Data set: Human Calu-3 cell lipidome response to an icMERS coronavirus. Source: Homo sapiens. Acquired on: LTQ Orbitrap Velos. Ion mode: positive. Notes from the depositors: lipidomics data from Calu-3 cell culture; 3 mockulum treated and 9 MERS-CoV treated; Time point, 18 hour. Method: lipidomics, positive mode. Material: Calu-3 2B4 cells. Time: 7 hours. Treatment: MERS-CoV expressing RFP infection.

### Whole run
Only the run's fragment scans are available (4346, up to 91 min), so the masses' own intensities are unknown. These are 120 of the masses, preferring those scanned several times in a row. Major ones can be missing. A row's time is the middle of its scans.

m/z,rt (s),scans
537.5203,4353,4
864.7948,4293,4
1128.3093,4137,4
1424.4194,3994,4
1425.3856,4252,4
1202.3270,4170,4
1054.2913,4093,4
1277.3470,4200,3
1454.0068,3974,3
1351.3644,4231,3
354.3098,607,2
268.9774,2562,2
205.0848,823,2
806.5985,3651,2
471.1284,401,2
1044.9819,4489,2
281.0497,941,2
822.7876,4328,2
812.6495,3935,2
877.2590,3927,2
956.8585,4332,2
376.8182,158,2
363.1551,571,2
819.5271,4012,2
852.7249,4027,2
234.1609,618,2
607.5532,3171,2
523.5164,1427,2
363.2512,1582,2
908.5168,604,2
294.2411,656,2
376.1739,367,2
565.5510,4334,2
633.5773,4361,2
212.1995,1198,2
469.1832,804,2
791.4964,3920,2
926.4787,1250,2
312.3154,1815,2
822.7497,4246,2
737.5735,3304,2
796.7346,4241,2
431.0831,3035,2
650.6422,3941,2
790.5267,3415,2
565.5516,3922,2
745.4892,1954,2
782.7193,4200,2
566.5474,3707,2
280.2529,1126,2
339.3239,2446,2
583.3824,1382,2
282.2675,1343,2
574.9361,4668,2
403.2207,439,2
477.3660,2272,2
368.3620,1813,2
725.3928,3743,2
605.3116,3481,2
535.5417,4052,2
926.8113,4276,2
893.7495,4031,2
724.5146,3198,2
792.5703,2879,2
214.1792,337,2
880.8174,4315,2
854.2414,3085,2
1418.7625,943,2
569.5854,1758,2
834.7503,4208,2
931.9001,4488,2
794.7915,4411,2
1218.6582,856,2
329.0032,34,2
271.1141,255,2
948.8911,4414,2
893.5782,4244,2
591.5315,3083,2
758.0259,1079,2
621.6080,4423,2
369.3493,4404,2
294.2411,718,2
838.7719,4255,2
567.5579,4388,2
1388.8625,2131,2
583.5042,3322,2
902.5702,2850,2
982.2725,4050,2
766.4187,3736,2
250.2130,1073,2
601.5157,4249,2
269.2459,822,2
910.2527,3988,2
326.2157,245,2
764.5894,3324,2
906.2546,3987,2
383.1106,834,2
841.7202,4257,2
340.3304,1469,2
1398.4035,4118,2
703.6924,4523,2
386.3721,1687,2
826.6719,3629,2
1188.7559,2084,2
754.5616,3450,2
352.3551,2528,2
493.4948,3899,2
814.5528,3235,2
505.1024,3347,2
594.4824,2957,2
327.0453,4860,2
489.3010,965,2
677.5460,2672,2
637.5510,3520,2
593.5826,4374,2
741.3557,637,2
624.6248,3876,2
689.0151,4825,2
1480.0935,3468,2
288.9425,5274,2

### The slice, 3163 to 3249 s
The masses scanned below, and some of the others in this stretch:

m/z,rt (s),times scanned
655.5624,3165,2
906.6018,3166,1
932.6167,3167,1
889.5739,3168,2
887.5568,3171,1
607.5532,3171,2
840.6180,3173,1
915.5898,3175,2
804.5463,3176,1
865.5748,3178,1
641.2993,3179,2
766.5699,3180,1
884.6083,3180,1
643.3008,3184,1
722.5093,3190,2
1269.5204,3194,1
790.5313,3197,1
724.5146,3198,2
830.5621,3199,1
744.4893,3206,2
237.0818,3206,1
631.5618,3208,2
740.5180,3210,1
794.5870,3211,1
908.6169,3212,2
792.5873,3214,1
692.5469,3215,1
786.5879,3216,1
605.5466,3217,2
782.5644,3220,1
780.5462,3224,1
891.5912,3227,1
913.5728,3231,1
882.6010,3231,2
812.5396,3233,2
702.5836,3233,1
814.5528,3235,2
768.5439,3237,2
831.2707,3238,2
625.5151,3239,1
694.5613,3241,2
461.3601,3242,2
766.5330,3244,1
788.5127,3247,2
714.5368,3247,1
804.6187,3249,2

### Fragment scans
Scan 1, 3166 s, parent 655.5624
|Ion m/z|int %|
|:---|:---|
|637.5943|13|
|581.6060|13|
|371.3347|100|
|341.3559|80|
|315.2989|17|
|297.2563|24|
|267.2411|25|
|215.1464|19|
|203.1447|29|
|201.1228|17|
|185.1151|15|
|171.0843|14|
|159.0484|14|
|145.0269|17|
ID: The ion is C43H75O4+. A better scan would help confirm this. Some main peaks are unassigned, so the spectrum may be mixed.

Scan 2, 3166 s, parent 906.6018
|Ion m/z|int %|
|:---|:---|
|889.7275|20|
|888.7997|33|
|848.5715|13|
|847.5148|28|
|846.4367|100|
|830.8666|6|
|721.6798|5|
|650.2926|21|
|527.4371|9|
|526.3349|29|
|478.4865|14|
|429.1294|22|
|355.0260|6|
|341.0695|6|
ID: Ion formula probably C47H89NO13P+. Some main peaks are unassigned, so the spectrum may be mixed.

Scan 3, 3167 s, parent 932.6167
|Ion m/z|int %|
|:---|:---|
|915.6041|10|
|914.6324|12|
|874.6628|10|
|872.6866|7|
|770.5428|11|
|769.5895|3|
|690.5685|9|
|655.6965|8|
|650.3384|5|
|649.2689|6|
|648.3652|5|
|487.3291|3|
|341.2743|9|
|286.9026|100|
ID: Ion formula probably C49H91NO13P+. Some main peaks are unassigned, so the spectrum may be mixed.

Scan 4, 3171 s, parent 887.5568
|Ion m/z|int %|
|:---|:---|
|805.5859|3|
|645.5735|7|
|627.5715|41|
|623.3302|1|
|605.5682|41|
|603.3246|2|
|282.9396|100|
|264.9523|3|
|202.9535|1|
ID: Ion formula probably C45H85NaO13P+. A better scan would help confirm this. Some main peaks are unassigned, so the spectrum may be mixed.

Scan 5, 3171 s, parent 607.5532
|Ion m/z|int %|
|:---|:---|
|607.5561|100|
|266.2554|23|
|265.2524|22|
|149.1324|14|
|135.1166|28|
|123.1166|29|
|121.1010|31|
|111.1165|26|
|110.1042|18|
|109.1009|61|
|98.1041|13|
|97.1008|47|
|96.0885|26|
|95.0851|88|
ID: Fragments with one fitting formula: 149.1324 C11H17+, 135.1166 C10H15+, 123.1166 C9H15+, 121.1010 C9H13+, 111.1165 C8H15+, 109.1009 C8H13+, 97.1008 C7H13+, 95.0851 C7H11+. Formula candidates: C41H71N2O+ 0.21.

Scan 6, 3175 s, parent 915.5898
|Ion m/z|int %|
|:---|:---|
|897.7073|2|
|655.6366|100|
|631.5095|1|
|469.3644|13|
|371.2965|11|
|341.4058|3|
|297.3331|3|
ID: Likely formula C49H87O13P ([M+H]+, ion C49H88O13P+). Confidence 0.92. Class: Glycerophospholipids. A better scan would help confirm this.
Fragment ions: 469.3644 = C24H54O6P+ | 655.6366 = C45H83O2+

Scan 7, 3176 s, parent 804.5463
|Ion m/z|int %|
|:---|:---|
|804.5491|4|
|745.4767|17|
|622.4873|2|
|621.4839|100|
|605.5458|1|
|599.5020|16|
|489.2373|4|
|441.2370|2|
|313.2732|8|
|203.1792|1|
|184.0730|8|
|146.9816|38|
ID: Likely formula C44H80NO8P ([M+Na]+, ion C44H80NNaO8P+). Confidence 0.95. Class: Glycerophospholipids.
Fragment ions: 146.9816 = C2H5NaO4P+ | 313.2732 = C19H37O3+ | 489.2373 = C25H39NaO6P+ | 745.4767 = C41H71NaO8P+ loss of C3H9N | 804.5491 = C44H80NNaO8P+ (precursor)

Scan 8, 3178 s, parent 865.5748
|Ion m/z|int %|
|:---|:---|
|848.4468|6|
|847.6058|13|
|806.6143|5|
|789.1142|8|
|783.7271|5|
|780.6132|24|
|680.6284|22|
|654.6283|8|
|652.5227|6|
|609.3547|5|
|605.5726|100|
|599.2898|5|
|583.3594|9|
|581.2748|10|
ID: Ion formula probably C45H86O13P+. This ion alone may not settle the call.

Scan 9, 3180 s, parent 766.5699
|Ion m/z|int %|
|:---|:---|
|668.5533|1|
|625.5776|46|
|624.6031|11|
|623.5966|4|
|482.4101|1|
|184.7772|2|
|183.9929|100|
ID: Ion formula probably C44H81NO7P+.

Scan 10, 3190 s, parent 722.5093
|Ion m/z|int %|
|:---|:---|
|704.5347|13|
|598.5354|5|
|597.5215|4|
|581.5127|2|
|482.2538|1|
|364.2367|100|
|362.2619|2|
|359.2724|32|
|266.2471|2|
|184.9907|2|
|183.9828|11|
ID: Probably PE 36:4, C41H74NO8P, as [M+H-H2O]+. Confidence 0.72.
Fragment ions: 359.2724 = C27H35+

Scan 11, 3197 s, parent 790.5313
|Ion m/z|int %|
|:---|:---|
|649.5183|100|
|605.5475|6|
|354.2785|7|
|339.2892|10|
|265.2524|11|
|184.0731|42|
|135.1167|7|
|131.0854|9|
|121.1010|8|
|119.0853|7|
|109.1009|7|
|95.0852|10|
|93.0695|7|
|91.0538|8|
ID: The ion is C45H77NO8P+. Confidence 1.00. Class: Glycerophospholipids.
Fragment ions: 91.0538 = C7H7+ | 93.0695 = C7H9+ | 95.0852 = C7H11+ | 109.1009 = C8H13+ | 119.0853 = C9H11+ | 121.1010 = C9H13+ | 131.0854 = C10H11+ | 135.1167 = C10H15+ | 184.0731 = C5H15NO4P+ | 265.2524 = C18H33O+ | 339.2892 = C21H39O3+ | 354.2785 = C24H36NO+ | 605.5475 = C39H73O4+ | 649.5183 = C43H69O4+

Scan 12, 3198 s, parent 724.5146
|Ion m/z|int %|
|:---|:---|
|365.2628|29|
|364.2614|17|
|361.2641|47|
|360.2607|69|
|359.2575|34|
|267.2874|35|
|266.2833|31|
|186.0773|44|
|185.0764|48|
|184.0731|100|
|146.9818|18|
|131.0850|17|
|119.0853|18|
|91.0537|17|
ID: Ion formula probably C41H73NO7P+. Confidence 0.87. Class: Glycerophospholipids. The selected precursor is its M+2 isotope peak.

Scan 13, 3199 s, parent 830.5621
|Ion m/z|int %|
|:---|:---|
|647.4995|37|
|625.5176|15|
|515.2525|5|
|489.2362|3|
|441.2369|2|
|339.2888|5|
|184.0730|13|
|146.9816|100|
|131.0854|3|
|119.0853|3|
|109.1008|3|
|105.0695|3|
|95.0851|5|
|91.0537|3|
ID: Likely formula C46H82NO8P ([M+Na]+, ion C46H82NNaO8P+). Confidence 0.74. Class: Glycerophospholipids.
Fragment ions: 95.0851 = C7H11+ | 146.9816 = C2H5NaO4P+ | 339.2888 = C21H39O3+ | 515.2525 = C27H41NaO6P+

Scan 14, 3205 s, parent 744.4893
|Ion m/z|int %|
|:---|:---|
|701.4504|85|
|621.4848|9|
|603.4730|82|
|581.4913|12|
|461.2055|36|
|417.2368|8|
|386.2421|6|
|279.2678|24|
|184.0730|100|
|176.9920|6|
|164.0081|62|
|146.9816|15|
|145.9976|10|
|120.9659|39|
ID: The ion is C41H72NNaO7P+. Confidence 0.96. Class: Glycerophospholipids.
Fragment ions: 145.9976 = C2H6NNaO3P+ | 146.9816 = C2H5NaO4P+ | 164.0081 = C2H8NNaO4P+ | 176.9920 = C3H7NaO5P+ | 279.2678 = C19H35O+ | 386.2421 = C18H38NNaO4P+ | 417.2368 = C19H39NaO6P+ | 461.2055 = C23H35NaO6P+ | 603.4730 = C39H64NaO3+ | 701.4504 = C39H67NaO7P+ loss of C2H5N

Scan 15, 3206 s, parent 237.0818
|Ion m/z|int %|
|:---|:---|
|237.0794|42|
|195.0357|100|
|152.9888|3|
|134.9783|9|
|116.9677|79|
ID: Reads as inorganic or metal-containing ion. Confidence 0.93.

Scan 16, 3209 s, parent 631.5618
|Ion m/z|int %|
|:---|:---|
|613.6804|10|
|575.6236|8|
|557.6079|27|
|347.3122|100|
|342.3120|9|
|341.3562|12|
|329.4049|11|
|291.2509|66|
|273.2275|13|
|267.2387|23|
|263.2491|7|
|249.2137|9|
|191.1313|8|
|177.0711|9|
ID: Ion formula probably C41H75O4+. A better scan would help confirm this.

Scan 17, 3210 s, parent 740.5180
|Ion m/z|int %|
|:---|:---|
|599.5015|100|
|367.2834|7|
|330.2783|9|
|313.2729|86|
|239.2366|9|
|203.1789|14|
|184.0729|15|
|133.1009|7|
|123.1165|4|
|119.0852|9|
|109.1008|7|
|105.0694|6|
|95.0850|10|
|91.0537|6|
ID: The ion is C41H75NO8P+. Confidence 1.00. Class: Glycerophospholipids.
Fragment ions: 91.0537 = C7H7+ | 95.0850 = C7H11+ | 105.0694 = C8H9+ | 109.1008 = C8H13+ | 119.0852 = C9H11+ | 123.1165 = C9H15+ | 133.1009 = C10H13+ | 184.0729 = C5H15NO4P+ | 203.1789 = C15H23+ | 239.2366 = C16H31O+ | 313.2729 = C19H37O3+ | 330.2783 = C22H36NO+ | 367.2834 = C22H39O4+ | 599.5015 = C39H67O4+

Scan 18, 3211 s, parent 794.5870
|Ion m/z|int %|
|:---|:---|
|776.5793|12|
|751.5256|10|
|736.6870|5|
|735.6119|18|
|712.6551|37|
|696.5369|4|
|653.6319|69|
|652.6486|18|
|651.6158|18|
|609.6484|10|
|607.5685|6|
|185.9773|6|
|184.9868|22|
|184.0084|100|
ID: Ion formula probably C42H85NO10P+.

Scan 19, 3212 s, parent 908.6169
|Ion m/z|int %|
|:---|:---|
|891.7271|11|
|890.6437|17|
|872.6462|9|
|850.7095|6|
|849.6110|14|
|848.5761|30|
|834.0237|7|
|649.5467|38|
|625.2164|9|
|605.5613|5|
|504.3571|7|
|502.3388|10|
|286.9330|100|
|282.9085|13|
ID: Ion formula probably C47H91NO13P+.

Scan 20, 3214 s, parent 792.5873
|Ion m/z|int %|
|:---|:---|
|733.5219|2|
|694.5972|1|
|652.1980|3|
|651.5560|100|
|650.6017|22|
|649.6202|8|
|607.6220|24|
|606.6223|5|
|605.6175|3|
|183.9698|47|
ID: Ion formula probably C46H83NO7P+. A better scan would help confirm this.

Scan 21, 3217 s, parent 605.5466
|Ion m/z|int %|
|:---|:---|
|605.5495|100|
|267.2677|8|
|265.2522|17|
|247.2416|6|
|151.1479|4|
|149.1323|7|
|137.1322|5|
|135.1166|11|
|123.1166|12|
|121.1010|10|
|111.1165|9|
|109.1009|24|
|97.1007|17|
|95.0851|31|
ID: Likely formula C39H74O5 ([M+H-H2O]+, ion C39H73O4+). Confidence 0.95.
Fragment ions: 95.0851 = C7H11+ | 97.1007 = C7H13+ | 109.1009 = C8H13+ | 111.1165 = C8H15+ | 121.1010 = C9H13+ | 123.1166 = C9H15+ | 135.1166 = C10H15+ | 137.1322 = C10H17+ | 149.1323 = C11H17+ | 151.1479 = C11H19+ | 247.2416 = C18H31+ | 265.2522 = C18H33O+ | 267.2677 = C18H35O+ | 605.5495 = C39H73O4+ (precursor)

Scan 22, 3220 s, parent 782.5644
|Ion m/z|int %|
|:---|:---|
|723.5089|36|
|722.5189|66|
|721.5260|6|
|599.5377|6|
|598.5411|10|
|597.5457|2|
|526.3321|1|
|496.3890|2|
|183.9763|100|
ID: Probably PC 36:4, C44H80NO8P, as [M+H]+. Confidence 0.84.
Fragment ions: 598.5411 = C36H72NO5+ | 599.5377 = C40H71O3+

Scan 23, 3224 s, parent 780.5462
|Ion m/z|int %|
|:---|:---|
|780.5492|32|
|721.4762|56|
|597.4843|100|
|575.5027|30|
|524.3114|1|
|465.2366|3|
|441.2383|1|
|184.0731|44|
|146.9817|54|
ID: Likely formula C42H80NO8P ([M+Na]+, ion C42H80NNaO8P+). Confidence 0.96. Class: Glycerophospholipids.
Fragment ions: 146.9817 = C2H5NaO4P+ | 575.5027 = C37H67O4+ | 721.4762 = C39H71NaO8P+ loss of C3H9N | 780.5492 = C42H80NNaO8P+ (precursor)

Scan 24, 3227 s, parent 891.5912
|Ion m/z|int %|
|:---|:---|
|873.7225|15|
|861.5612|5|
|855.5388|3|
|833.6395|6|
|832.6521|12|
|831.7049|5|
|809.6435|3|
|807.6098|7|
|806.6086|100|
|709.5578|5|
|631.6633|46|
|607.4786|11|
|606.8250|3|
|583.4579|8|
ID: Ion formula probably C47H88O13P+. This ion alone may not settle the call.

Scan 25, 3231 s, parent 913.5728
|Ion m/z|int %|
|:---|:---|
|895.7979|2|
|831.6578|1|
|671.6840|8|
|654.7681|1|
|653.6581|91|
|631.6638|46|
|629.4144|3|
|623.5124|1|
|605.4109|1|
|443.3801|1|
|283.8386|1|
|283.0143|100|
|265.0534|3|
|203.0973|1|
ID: Probably PI 38:2, C47H87O13P, as [M+Na]+. Confidence 0.75.

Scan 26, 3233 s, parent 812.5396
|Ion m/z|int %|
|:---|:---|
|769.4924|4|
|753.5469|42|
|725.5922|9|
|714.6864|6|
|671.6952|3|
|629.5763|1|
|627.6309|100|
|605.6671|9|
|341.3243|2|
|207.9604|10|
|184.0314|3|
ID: Ion formula probably C44H79NO10P+. Some main peaks are unassigned, so the spectrum may be mixed.

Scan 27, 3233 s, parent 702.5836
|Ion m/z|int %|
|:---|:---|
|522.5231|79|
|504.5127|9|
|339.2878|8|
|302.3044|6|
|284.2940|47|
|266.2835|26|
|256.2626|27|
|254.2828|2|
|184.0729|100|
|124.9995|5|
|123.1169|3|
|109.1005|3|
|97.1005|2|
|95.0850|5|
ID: Lipid HexCer 34:0;O2 (C40H79NO8, [M+H]+), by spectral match.
Fragment ions: 95.0850 = C7H11+ | 256.2626 = C16H34NO+ | 266.2835 = C18H36N+ | 284.2940 = C18H38NO+ | 302.3044 = C18H40NO2+ | 504.5127 = C34H66NO+ | 522.5231 = C34H68NO2+

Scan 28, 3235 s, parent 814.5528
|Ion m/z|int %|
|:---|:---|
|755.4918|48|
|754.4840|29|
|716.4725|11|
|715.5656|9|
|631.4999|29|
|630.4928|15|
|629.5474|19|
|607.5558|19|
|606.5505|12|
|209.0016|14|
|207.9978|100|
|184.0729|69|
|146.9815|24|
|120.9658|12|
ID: Ion formula probably C44H81NO10P+. A better scan would help confirm this. Confidence 0.66.
Fragment ions: 184.0729 = C5H15NO4P+ | 629.5474 = C41H73O4+

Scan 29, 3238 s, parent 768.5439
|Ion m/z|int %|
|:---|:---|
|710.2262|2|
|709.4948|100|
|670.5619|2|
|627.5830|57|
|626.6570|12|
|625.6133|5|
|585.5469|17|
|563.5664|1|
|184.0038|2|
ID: Ion formula probably C41H80NNaO8P+. A better scan would help confirm this.

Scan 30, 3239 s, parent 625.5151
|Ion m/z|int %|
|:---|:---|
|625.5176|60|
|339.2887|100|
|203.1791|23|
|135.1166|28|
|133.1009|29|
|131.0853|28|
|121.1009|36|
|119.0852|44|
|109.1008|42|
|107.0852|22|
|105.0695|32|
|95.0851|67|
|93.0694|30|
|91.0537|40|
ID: Likely formula C41H70O5 ([M+H-H2O]+, ion C41H69O4+). Confidence 0.98. Class: Glycerolipids.
Fragment ions: 91.0537 = C7H7+ | 93.0694 = C7H9+ | 95.0851 = C7H11+ | 105.0695 = C8H9+ | 107.0852 = C8H11+ | 109.1008 = C8H13+ | 119.0852 = C9H11+ | 121.1009 = C9H13+ | 131.0853 = C10H11+ | 133.1009 = C10H13+ | 135.1166 = C10H15+ | 203.1791 = C15H23+ | 339.2887 = C21H39O3+ | 625.5176 = C41H69O4+ (precursor)

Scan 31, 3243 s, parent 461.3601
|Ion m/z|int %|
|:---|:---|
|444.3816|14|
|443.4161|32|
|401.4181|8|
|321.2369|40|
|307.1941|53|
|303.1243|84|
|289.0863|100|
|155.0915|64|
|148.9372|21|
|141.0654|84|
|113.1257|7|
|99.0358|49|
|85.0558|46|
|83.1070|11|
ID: The ion is C29H49O4+. A better scan would help confirm this. Some main peaks are unassigned, so the spectrum may be mixed.

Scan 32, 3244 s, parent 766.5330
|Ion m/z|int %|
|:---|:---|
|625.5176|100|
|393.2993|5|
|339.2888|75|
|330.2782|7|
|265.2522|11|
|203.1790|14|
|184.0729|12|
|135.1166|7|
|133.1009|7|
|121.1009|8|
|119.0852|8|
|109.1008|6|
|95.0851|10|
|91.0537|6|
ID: The ion is C43H77NO8P+. Confidence 1.00. Class: Glycerophospholipids.
Fragment ions: 91.0537 = C7H7+ | 95.0851 = C7H11+ | 109.1008 = C8H13+ | 119.0852 = C9H11+ | 121.1009 = C9H13+ | 133.1009 = C10H13+ | 135.1166 = C10H15+ | 184.0729 = C5H15NO4P+ | 203.1790 = C15H23+ | 265.2522 = C18H33O+ | 330.2782 = C22H36NO+ | 339.2888 = C21H39O3+ | 393.2993 = C24H41O4+ | 625.5176 = C41H69O4+

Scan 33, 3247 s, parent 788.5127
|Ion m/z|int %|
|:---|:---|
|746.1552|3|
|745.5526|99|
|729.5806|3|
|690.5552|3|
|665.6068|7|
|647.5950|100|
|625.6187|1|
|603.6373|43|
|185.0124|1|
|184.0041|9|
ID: Ion formula probably C43H76NNaO8P+. A better scan would help confirm this. Some main peaks are unassigned, so the spectrum may be mixed.

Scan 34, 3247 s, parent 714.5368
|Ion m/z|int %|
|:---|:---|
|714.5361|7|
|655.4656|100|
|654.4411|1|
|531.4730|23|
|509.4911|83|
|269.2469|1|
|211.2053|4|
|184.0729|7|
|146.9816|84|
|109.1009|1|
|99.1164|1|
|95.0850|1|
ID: Probably PC O-30:0, C38H78NO7P, as [M+Na]+. Confidence 0.89.
Fragment ions: 146.9816 = C2H5NaO4P+ | 211.2053 = C14H27O+ | 509.4911 = C33H65O3+ | 531.4730 = C33H64NaO3+ | 655.4656 = C35H69NaO7P+ loss of C3H9N | 714.5361 = C38H78NNaO7P+ (precursor)

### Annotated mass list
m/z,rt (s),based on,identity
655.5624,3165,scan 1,probably C43H75O4+ (the spectrum may be mixed)
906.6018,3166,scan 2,tentatively C47H89NO13P+ (the spectrum may be mixed)
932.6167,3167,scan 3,tentatively C49H91NO13P+ (the spectrum may be mixed)
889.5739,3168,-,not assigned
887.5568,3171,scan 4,tentatively C45H85NaO13P+ (the spectrum may be mixed)
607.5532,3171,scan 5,not assigned
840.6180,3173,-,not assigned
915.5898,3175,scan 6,probably C49H87O13P [M+H]+
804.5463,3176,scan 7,probably C44H80NO8P [M+Na]+
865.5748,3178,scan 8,tentatively C45H86O13P+
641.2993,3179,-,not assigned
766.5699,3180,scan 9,tentatively C44H81NO7P+
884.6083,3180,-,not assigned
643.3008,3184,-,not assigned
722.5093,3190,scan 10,"likely PE 36:4, C41H74NO8P [M+H-H2O]+"
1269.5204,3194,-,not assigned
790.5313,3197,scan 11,C45H77NO8P+
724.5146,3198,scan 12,perhaps an isotope peak of C41H73NO7P+
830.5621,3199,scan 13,probably C46H82NO8P [M+Na]+
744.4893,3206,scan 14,C41H72NNaO7P+
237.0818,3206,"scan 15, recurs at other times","probably an inorganic or metal-containing ion (perhaps background, or a peak's tail)"
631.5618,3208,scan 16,tentatively C41H75O4+
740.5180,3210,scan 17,C41H75NO8P+
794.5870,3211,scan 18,tentatively C42H85NO10P+
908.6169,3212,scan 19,tentatively C47H91NO13P+
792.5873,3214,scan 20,tentatively C46H83NO7P+
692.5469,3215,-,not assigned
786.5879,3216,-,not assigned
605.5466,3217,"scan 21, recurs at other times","probably C39H74O5 [M+H-H2O]+ (perhaps background, or a peak's tail)"
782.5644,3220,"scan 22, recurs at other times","likely PC 36:4, C44H80NO8P [M+H]+ (perhaps background, or a peak's tail)"
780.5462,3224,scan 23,probably C42H80NO8P [M+Na]+
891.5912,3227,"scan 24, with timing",probably [M+H]+ of the molecule that gives 913.5728 (likely PI 38:2)
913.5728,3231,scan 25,"likely PI 38:2, C47H87O13P [M+Na]+"
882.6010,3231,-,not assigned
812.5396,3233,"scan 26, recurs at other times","tentatively C44H79NO10P+ (the spectrum may be mixed) (perhaps background, or a peak's tail)"
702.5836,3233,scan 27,"putatively HexCer 34:0;O2, C40H79NO8 [M+H]+"
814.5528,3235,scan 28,tentatively C44H81NO10P+
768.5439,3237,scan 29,tentatively C41H80NNaO8P+
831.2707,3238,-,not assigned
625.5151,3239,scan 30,probably C41H70O5 [M+H-H2O]+
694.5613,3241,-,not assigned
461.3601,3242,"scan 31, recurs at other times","probably C29H49O4+ (the spectrum may be mixed) (perhaps background, or a peak's tail)"
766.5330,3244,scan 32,C43H77NO8P+
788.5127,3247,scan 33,tentatively C43H76NNaO8P+ (the spectrum may be mixed)
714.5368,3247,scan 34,"likely PC O-30:0, C38H78NO7P [M+Na]+"
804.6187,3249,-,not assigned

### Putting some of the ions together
- At 3231 s, 2 masses probably come from one molecule, likely PI 38:2 (C47H87O13P): 913.5728 [M+Na]+ and 891.5912 [M+H]+.